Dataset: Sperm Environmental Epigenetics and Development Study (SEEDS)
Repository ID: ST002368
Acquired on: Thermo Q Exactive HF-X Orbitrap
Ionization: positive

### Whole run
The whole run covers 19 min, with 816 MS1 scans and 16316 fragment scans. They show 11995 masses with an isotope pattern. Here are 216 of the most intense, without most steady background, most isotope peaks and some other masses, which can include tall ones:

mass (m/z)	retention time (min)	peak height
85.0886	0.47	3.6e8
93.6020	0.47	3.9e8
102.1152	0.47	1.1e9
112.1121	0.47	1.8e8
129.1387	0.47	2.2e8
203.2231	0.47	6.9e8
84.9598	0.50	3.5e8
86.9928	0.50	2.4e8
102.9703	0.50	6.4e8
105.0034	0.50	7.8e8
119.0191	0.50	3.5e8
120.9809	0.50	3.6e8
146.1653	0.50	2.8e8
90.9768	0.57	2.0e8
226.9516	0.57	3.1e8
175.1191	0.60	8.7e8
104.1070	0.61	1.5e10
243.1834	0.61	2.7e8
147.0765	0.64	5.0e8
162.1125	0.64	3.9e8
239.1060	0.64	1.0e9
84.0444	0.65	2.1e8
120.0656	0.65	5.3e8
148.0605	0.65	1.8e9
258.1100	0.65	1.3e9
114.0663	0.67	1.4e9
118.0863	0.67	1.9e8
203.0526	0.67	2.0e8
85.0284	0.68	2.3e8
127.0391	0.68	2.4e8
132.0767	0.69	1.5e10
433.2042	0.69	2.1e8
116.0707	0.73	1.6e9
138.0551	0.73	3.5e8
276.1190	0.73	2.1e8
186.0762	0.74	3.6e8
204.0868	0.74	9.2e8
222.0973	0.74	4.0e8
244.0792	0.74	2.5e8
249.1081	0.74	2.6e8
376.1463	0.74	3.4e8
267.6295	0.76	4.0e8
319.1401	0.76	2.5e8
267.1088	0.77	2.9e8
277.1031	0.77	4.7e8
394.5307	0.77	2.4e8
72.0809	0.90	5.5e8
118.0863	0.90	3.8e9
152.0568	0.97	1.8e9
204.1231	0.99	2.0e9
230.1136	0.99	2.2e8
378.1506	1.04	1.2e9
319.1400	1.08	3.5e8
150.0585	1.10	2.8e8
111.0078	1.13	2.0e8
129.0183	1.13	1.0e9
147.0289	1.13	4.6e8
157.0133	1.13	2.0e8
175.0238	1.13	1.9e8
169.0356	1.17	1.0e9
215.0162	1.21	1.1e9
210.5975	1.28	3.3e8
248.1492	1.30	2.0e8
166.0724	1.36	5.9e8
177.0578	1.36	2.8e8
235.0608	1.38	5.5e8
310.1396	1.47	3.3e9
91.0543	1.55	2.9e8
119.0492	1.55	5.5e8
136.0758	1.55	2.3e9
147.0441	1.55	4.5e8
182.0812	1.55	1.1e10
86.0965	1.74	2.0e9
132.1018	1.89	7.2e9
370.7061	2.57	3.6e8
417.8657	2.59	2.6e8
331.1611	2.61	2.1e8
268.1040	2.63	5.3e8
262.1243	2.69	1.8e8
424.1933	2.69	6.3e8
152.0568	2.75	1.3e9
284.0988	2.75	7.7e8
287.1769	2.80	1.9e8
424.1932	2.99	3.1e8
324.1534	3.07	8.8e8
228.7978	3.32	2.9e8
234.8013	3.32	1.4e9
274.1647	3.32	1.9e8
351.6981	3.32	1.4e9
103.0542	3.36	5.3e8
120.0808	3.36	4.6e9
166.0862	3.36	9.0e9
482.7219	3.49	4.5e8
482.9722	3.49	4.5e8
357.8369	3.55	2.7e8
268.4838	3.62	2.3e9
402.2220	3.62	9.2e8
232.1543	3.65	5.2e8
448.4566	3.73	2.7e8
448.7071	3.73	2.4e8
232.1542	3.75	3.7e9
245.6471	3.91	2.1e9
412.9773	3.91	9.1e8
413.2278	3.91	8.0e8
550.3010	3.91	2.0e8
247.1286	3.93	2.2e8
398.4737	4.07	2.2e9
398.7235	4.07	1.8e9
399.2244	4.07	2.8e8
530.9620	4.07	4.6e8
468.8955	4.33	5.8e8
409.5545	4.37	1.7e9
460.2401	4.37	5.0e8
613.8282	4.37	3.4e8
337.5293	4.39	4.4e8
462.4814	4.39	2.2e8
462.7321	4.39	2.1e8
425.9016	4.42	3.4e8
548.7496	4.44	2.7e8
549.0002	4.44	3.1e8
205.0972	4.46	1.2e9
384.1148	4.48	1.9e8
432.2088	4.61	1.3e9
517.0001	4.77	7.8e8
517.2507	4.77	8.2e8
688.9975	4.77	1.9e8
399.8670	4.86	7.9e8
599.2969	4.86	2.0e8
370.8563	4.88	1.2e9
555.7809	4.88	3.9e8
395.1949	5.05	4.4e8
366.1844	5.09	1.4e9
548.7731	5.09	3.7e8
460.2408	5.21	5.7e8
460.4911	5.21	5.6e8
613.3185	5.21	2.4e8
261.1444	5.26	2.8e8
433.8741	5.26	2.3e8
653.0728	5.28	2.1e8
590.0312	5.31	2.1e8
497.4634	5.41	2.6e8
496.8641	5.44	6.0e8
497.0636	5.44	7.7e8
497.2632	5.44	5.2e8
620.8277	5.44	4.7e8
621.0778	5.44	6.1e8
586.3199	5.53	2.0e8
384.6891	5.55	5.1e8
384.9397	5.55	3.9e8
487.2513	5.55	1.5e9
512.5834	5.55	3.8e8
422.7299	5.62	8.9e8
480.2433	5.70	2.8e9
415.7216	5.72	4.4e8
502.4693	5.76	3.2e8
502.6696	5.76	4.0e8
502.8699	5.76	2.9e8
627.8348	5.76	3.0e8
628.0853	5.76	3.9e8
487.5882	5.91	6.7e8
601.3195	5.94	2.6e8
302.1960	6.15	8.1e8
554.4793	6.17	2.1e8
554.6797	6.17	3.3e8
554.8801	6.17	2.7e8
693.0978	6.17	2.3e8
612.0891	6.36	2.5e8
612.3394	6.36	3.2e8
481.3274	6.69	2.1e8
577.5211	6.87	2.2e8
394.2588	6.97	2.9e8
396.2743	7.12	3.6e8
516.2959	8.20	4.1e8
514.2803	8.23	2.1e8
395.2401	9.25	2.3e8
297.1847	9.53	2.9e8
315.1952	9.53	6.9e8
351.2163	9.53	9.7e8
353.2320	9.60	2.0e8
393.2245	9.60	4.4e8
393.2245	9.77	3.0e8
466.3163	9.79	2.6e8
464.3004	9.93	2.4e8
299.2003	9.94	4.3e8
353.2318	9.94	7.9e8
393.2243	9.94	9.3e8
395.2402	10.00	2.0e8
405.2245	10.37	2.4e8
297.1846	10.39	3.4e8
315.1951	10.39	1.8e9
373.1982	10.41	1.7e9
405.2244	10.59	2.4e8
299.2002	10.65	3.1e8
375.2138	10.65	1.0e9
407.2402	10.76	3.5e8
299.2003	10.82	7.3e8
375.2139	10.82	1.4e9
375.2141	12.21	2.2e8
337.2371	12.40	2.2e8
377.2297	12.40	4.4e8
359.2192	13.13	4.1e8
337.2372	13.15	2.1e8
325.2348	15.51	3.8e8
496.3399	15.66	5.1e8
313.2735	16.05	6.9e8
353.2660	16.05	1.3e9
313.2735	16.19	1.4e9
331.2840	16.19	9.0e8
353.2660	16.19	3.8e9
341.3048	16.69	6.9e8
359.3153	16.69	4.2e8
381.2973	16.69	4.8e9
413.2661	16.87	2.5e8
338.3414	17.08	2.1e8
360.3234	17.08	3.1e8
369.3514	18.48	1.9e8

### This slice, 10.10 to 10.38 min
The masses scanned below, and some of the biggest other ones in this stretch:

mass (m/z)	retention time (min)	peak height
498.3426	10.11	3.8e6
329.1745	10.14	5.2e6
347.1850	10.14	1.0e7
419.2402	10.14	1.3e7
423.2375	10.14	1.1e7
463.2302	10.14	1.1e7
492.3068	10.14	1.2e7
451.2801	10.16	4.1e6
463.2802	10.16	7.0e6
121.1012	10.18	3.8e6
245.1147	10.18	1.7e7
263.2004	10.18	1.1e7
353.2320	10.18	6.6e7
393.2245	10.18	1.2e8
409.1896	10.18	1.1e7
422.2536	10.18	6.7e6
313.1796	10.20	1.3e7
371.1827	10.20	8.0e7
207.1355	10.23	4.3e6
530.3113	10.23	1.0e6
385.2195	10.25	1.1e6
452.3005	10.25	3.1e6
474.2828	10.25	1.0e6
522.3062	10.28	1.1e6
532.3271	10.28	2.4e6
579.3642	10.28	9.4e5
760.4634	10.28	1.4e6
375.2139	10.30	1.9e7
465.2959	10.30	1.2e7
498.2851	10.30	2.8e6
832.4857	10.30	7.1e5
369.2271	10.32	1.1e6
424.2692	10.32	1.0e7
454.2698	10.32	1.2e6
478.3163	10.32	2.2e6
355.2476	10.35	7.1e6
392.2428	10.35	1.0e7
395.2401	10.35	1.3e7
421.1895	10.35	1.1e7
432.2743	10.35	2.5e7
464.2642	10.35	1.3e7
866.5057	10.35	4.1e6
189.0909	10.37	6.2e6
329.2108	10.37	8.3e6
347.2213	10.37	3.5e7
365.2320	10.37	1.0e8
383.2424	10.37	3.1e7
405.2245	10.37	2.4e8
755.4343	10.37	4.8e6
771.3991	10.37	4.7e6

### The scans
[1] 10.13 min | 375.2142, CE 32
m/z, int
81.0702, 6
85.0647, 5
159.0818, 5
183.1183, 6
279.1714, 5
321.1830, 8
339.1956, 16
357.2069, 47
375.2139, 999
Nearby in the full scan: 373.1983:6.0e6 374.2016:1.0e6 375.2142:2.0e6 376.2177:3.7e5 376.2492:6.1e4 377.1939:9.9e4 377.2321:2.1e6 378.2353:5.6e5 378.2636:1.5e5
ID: Composition C20H32NaO5+; not identified further. A better scan would help confirm this.

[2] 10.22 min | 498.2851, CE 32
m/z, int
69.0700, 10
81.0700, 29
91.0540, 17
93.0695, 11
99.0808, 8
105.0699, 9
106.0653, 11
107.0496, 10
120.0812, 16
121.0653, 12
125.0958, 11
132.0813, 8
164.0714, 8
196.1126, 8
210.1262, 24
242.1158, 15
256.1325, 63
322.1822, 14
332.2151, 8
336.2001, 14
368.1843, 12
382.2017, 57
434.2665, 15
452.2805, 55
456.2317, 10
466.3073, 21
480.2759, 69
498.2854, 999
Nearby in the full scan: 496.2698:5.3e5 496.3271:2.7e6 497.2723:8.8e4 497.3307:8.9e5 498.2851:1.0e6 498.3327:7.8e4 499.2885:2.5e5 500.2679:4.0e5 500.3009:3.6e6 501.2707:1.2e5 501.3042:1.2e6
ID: Ion C29H40NO6+, likely [M+H]+ of C29H39NO6; structure open. Estimated probability 0.88.
Fragment ions:
  69.0700 C5H9+
  81.0700 C6H9+
  91.0540 C7H7+
  93.0695 C7H9+
  99.0808 C6H11O+
  105.0699 C8H9+
  106.0653 C7H8N+
  107.0496 C7H7O+
  120.0812 C8H10N+
  121.0653 C8H9O+
  125.0958 C8H13O+
  132.0813 C9H10N+
  164.0714 C9H10NO2+
  196.1126 C14H14N+
  210.1262 C12H18O3+•
  242.1158 C12H18O5+•
  256.1325 C16H18NO2+
  382.2017 C23H28NO4+ (C6H12O2 lost)
  434.2665 C25H38O6+•
  452.2805 C28H38NO4+ (CH2O2 lost)
  480.2759 C29H38NO5+ (H2O lost)
  498.2854 C29H40NO6+ (precursor)

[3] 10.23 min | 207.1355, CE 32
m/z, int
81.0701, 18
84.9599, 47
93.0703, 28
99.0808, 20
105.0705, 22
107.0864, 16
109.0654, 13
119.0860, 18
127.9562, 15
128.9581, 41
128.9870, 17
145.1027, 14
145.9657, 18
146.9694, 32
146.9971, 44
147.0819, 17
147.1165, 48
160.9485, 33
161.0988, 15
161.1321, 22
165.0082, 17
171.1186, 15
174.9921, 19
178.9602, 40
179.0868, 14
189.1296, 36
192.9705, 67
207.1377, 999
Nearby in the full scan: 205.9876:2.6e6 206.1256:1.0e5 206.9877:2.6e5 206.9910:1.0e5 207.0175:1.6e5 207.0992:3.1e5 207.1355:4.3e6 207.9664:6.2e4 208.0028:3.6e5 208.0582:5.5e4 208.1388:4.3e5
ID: Low-mass fragments fit 99.0808 C6H11O+, 81.0701 C6H9+.

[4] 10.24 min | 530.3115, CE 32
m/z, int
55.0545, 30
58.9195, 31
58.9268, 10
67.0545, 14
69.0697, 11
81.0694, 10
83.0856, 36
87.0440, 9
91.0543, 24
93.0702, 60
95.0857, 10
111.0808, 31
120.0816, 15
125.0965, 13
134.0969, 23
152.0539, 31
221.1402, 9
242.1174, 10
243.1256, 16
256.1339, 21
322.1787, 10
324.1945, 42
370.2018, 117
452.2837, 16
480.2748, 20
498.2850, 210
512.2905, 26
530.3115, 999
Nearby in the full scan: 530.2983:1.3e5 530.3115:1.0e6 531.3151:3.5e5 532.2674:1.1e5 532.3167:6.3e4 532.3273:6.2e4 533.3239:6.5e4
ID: Formula candidates: C30H44NO7+, score 0.76. Top candidate: [M+H]+ of C30H43NO7. Assuming C30H44NO7+: peaks explained: 498.2850 C29H40NO6+, 480.2748 C29H38NO5+, 370.2018 C22H28NO4+, 256.1339 C16H18NO2+, 242.1174 C15H16NO2+, 134.0969 C9H12N+, 125.0965 C8H13O+, 120.0816 C8H10N+, 111.0808 C7H11O+, 95.0857 C7H11+, 93.0702 C7H9+, 91.0543 C7H7+, 87.0440 C4H7O2+, 83.0856 C6H11+, 81.0694 C6H9+, 69.0697 C5H9+, 67.0545 C5H7+, 55.0545 C4H7+. Losses from the precursor: CH4O to 498.2850.

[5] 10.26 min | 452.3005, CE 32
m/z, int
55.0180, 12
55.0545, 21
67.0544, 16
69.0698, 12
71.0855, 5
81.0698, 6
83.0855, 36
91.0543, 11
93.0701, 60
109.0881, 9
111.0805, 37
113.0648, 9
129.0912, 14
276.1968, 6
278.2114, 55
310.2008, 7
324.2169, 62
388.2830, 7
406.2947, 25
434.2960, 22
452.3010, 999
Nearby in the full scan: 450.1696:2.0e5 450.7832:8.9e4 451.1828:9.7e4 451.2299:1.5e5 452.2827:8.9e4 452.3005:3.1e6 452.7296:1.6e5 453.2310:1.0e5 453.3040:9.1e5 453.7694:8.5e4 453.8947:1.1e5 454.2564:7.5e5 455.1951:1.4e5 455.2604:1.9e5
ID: Composition C25H42NO6+; not identified further. Estimated probability 0.95.
Fragment ions:
  55.0180 C3H3O+
  55.0545 C4H7+
  67.0544 C5H7+
  69.0698 C5H9+
  71.0855 C5H11+
  81.0698 C6H9+
  83.0855 C6H11+
  91.0543 C7H7+
  93.0701 C7H9+
  111.0805 C7H11O+
  129.0912 C7H13O2+
  276.1968 C17H26NO2+ (C8H16O4 lost)
  278.2114 C17H28NO2+ (C8H14O4 lost)
  310.2008 C17H28NO4+ (C8H14O2 lost)
  324.2169 C18H30NO4+ (C7H12O2 lost)
  406.2947 C24H40NO4+ (CH2O2 lost)
  452.3010 C25H42NO6+ (precursor)

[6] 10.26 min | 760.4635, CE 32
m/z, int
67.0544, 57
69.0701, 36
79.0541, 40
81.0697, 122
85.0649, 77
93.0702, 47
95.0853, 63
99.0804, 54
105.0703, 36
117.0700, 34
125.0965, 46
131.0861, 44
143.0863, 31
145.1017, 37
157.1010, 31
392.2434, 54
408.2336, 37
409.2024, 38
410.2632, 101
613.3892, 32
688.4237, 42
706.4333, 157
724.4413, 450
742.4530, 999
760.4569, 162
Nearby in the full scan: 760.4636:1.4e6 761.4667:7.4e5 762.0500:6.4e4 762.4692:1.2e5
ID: Losses from the precursor: H2O to 742.4530, 2 H2O to 724.4413, 3 H2O to 706.4333. Low-mass fragments fit 99.0804 C6H11O+, 95.0853 C7H11+, 85.0649 C5H9O+, 81.0697 C6H9+, 67.0544 C5H7+.

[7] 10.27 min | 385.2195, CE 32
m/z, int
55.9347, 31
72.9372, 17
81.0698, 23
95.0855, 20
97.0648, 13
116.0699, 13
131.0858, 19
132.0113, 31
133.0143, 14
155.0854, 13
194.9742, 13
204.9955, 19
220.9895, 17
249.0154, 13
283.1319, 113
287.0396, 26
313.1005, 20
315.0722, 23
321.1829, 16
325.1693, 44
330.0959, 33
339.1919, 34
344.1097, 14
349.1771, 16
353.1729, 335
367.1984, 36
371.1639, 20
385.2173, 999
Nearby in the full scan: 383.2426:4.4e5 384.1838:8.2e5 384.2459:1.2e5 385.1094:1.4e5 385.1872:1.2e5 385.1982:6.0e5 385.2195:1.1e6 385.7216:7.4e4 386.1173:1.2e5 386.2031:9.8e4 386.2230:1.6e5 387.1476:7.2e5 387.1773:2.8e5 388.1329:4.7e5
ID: Low-mass fragments fit 131.0858 C10H11+, 95.0855 C7H11+, 81.0698 C6H9+.

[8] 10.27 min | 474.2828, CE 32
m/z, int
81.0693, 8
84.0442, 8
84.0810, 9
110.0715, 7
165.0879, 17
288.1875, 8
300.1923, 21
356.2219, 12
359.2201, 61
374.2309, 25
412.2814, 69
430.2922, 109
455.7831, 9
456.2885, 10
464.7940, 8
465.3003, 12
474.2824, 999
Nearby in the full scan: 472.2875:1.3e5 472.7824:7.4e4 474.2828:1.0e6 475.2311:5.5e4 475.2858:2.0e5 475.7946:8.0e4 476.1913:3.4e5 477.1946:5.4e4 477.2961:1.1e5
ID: Ion formula probably C25H41NNaO6+. Estimated probability 0.76.
Fragment ions:
  81.0693 C6H9+
  84.0442 C4H6NO+
  84.0810 C5H10N+
  165.0879 C8H14NaO2+
  356.2219 C22H30NO3+
  359.2201 C20H32NaO4+ (C5H9NO2 lost)
  374.2309 C20H33NNaO4+ (C5H8O2 lost)
  412.2814 C24H39NNaO3+ (CH2O3 lost)
  430.2922 C24H41NNaO4+ (CO2 lost)
  474.2824 C25H41NNaO6+ (precursor)

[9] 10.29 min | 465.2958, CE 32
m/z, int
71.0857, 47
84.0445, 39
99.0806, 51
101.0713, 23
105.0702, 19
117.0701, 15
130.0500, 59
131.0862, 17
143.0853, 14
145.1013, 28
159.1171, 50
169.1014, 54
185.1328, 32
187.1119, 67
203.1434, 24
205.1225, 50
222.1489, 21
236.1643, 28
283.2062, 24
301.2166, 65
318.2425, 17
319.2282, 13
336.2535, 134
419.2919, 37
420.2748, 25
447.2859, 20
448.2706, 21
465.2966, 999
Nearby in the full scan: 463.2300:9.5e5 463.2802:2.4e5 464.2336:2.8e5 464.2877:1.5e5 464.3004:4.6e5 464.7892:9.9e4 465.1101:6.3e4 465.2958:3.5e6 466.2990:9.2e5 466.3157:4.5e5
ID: Ion formula probably C25H41N2O6+. Estimated probability 0.81.
Fragment ions:
  71.0857 C5H11+
  84.0445 C4H6NO+
  99.0806 C6H11O+
  101.0713 C4H9N2O+
  105.0702 C8H9+
  117.0701 C9H9+
  130.0500 C5H8NO3+
  131.0862 C10H11+
  143.0853 C11H11+
  145.1013 C11H13+
  159.1171 C12H15+
  169.1014 C13H13+
  185.1328 C14H17+
  187.1119 C13H15O+
  203.1434 C14H19O+
  205.1225 C13H17O2+
  222.1489 C13H20NO2+
  236.1643 C14H22NO2+
  283.2062 C20H27O+ (C5H14N2O5 lost)
  301.2166 C20H29O2+ (C5H12N2O4 lost)
  318.2425 C20H32NO2+ (C5H9NO4 lost)
  319.2282 C20H31O3+ (C5H10N2O3 lost)
  336.2535 C20H34NO3+ (C5H7NO3 lost)
  419.2919 C24H39N2O4+ (CH2O2 lost)
  420.2748 C24H38NO5+ (CH3NO lost)
  447.2859 C25H39N2O5+ (H2O lost)
  448.2706 C25H38NO6+ (NH3 lost)
  465.2966 C25H41N2O6+ (precursor)

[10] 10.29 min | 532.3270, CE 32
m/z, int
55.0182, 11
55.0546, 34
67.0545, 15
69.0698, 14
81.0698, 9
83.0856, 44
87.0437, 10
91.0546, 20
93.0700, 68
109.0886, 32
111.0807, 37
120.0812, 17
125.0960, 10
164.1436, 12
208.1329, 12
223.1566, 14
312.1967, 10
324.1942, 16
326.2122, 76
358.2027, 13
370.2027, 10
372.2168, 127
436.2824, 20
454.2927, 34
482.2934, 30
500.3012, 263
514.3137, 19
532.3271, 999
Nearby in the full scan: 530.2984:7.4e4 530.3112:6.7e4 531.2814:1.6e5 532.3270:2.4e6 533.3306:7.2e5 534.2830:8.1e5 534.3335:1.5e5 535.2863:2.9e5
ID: Ion C30H46NO7+, likely [M+H]+ of C30H45NO7; structure open. Estimated probability 0.78.
Fragment ions:
  55.0182 C3H3O+
  55.0546 C4H7+
  67.0545 C5H7+
  69.0698 C5H9+
  83.0856 C6H11+
  91.0546 C7H7+
  93.0700 C7H9+
  111.0807 C7H11O+
  120.0812 C8H10N+
  164.1436 C11H18N+
  208.1329 C12H18NO2+
  326.2122 C21H28NO2+
  358.2027 C21H28NO4+ (C9H18O3 lost)
  372.2168 C22H30NO4+ (C8H16O3 lost)
  454.2927 C25H42O7+•
  500.3012 C29H42NO6+ (CH4O lost)
  532.3271 C30H46NO7+ (precursor)

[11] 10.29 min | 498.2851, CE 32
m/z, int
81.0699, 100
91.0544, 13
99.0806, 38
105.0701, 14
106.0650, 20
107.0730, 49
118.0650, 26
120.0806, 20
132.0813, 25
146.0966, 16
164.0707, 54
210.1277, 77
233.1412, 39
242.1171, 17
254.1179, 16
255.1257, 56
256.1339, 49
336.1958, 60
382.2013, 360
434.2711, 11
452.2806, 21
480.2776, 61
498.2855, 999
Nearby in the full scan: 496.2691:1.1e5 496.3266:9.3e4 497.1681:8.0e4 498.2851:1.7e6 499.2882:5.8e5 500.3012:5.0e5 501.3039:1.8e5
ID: Composition C29H40NO6+; not identified further. Estimated probability 0.98.
Fragment ions:
  81.0699 C6H9+
  99.0806 C6H11O+
  106.0650 C7H8N+
  107.0730 C7H9N+•
  118.0650 C8H8N+
  120.0806 C8H10N+
  132.0813 C9H10N+
  146.0966 C10H12N+
  164.0707 C9H10NO2+
  210.1277 C15H16N+
  233.1412 C14H19NO2+•
  242.1171 C15H16NO2+
  254.1179 C16H16NO2+
  255.1257 C16H17NO2+•
  256.1339 C16H18NO2+
  336.1958 C22H26NO2+ (C7H14O4 lost)
  382.2013 C23H28NO4+ (C6H12O2 lost)
  452.2806 C28H38NO4+ (CH2O2 lost)
  498.2855 C29H40NO6+ (precursor)

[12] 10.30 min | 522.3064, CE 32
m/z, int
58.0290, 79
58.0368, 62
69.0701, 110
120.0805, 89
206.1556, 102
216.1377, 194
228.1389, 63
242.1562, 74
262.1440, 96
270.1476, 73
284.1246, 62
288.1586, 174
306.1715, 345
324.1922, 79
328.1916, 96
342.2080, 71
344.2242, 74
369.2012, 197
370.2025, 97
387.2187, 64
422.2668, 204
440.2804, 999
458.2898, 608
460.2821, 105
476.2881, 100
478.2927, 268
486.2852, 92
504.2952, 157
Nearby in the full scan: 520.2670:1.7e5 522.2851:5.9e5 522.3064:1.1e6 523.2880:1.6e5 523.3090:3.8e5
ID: Losses from the precursor: H2O to 504.2952, CH2O2 + H2O to 458.2898. Low-mass fragments fit 120.0805 C8H10N+, 69.0701 C5H9+, 58.0290 C2H4NO+.

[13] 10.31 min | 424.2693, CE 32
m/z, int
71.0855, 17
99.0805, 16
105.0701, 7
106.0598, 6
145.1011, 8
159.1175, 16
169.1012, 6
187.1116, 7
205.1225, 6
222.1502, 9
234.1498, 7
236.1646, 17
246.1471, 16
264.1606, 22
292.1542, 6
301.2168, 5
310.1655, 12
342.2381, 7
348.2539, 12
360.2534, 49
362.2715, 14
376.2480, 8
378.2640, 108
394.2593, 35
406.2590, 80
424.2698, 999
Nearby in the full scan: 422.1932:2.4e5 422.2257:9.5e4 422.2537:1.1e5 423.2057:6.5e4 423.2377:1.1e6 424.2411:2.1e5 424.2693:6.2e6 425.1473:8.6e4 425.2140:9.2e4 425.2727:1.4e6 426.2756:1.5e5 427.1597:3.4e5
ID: Composition C23H38NO6+; not identified further. Estimated probability 0.99.
Fragment ions:
  71.0855 C5H11+
  99.0805 C6H11O+
  105.0701 C8H9+
  145.1011 C11H13+
  159.1175 C12H15+
  169.1012 C13H13+
  187.1116 C13H15O+
  205.1225 C13H17O2+
  234.1498 C14H20NO2+ (C9H18O4 lost)
  236.1646 C14H22NO2+ (C9H16O4 lost)
  264.1606 C15H22NO3+ (C8H16O3 lost)
  292.1542 C16H22NO4+ (C7H16O2 lost)
  301.2168 C20H29O2+ (C3H9NO4 lost)
  310.1655 C16H24NO5+ (C7H14O lost)
  348.2539 C21H34NO3+ (C2H4O3 lost)
  360.2534 C22H34NO3+ (CH2O2 + H2O lost)
  376.2480 C22H34NO4+ (CH4O2 lost)
  378.2640 C22H36NO4+ (CH2O2 lost)
  394.2593 C22H36NO5+ (CH2O lost)
  406.2590 C23H36NO5+ (H2O lost)
  424.2698 C23H38NO6+ (precursor)

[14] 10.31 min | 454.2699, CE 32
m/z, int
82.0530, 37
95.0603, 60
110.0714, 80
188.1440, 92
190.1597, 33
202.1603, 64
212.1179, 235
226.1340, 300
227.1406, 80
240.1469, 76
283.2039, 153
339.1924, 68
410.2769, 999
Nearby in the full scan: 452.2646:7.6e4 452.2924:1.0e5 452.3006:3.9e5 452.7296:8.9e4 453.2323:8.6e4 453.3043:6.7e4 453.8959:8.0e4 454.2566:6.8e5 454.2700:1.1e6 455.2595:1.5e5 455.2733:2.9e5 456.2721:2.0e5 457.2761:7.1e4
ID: Low-mass fragments fit 110.0714 C5H8N3+, 95.0603 C5H7N2+.

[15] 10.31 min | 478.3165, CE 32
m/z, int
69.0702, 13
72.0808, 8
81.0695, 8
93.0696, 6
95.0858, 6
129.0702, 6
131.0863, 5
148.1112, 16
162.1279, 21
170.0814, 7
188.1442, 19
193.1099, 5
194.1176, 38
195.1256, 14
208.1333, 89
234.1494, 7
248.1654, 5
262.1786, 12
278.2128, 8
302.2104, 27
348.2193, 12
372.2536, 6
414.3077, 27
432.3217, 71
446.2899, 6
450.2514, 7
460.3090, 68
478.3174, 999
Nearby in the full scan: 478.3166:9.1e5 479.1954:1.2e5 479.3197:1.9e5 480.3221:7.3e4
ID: Ion formula probably C27H44NO6+.

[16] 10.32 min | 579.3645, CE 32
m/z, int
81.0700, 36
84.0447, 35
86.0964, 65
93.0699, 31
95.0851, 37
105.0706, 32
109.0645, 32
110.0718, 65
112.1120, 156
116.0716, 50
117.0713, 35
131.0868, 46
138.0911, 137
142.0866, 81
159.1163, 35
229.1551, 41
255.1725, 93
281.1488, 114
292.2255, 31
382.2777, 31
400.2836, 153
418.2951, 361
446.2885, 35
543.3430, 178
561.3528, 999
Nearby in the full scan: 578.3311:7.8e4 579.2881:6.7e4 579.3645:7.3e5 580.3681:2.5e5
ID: Losses from the precursor: H2O to 561.3528, 2 H2O to 543.3430. Low-mass fragments fit 142.0866 C7H12NO2+, 138.0911 C8H12NO+, 112.1120 C7H14N+, 86.0964 C5H12N+.

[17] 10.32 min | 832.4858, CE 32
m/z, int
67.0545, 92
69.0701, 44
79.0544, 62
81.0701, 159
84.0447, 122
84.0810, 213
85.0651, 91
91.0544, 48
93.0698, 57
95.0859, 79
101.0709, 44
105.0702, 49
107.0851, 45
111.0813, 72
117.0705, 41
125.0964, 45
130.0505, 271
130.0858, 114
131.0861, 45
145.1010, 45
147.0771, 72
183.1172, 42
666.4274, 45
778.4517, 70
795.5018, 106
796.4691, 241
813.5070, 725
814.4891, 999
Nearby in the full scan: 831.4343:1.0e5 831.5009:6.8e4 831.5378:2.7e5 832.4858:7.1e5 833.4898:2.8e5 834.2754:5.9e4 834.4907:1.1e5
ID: Low-mass fragments fit 147.0771 C5H11N2O3+, 130.0505 C5H8NO3+, 95.0859 C7H11+, 93.0698 C7H9+, 85.0651 C5H9O+, 84.0810 C5H10N+, 84.0447 C4H6NO+, 81.0701 C6H9+, 79.0544 C6H7+, 67.0545 C5H7+. Commonly read as 84.0810 (lysine or pipecolate immonium), though other structures fit.

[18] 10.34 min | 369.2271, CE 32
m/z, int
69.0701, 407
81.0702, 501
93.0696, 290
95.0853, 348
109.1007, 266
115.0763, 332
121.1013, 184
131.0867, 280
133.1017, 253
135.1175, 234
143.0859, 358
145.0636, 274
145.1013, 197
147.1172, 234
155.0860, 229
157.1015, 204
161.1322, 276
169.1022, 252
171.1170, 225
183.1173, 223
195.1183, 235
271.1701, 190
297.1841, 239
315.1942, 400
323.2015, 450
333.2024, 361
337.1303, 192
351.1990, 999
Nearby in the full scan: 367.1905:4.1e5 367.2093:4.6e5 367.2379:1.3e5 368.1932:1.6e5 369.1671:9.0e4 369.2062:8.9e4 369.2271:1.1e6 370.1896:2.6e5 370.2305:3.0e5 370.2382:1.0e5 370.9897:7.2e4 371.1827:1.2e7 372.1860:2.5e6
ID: Low-mass fragments fit 161.1322 C12H17+, 157.1015 C12H13+, 155.0860 C12H11+, 147.1172 C11H15+, 145.1013 C11H13+, 143.0859 C11H11+, 135.1175 C10H15+, 133.1017 C10H13+, 121.1013 C9H13+, 109.1007 C8H13+, 95.0853 C7H11+, 93.0696 C7H9+, 81.0702 C6H9+, 69.0701 C5H9+.

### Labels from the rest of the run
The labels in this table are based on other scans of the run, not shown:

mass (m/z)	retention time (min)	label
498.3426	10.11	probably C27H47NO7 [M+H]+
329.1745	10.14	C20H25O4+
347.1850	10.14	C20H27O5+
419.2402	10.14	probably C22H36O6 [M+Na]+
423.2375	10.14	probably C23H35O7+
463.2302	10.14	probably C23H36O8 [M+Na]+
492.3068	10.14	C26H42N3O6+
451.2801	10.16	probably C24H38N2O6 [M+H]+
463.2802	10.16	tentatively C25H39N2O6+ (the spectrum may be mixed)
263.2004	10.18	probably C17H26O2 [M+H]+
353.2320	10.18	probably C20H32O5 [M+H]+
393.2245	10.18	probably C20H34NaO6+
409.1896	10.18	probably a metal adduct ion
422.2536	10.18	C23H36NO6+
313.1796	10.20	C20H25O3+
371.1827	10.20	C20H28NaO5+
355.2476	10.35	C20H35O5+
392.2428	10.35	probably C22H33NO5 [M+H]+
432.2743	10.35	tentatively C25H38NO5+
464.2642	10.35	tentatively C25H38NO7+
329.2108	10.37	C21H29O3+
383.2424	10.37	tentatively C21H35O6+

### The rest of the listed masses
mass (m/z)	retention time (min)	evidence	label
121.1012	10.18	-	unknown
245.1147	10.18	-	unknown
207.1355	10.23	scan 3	unknown
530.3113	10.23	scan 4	unknown
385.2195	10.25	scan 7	unknown
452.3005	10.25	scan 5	C25H42NO6+
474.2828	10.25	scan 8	tentatively C25H41NNaO6+
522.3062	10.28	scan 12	unknown
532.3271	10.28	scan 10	probably C30H45NO7 [M+H]+
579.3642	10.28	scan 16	unknown
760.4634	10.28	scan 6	unknown
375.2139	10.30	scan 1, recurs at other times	probably C20H32NaO5+ (perhaps background, or a peak's tail)
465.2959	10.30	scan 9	tentatively C25H41N2O6+
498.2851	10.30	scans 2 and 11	probably C29H39NO6 [M+H]+
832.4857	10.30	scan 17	unknown
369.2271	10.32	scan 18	unknown
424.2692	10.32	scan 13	C23H38NO6+
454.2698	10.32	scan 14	unknown
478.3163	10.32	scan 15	tentatively C27H44NO6+
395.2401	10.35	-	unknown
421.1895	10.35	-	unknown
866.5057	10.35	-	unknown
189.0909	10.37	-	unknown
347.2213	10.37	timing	probably [M+H-2H2O]+ of the molecule that gives 383.2424 (tentatively C21H34O6)
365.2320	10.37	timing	probably [M+H-H2O]+ of the molecule that gives 383.2424 (tentatively C21H34O6)
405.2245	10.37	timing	probably [M+Na]+ of the molecule that gives 383.2424 (tentatively C21H34O6)
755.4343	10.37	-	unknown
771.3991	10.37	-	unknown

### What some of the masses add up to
- At 10.37 min, 4 masses probably come from one molecule, C21H34O6: 383.2424 [M+H]+, 405.2245 [M+Na]+, 365.2320 [M+H-H2O]+ and 347.2213 [M+H-2H2O]+.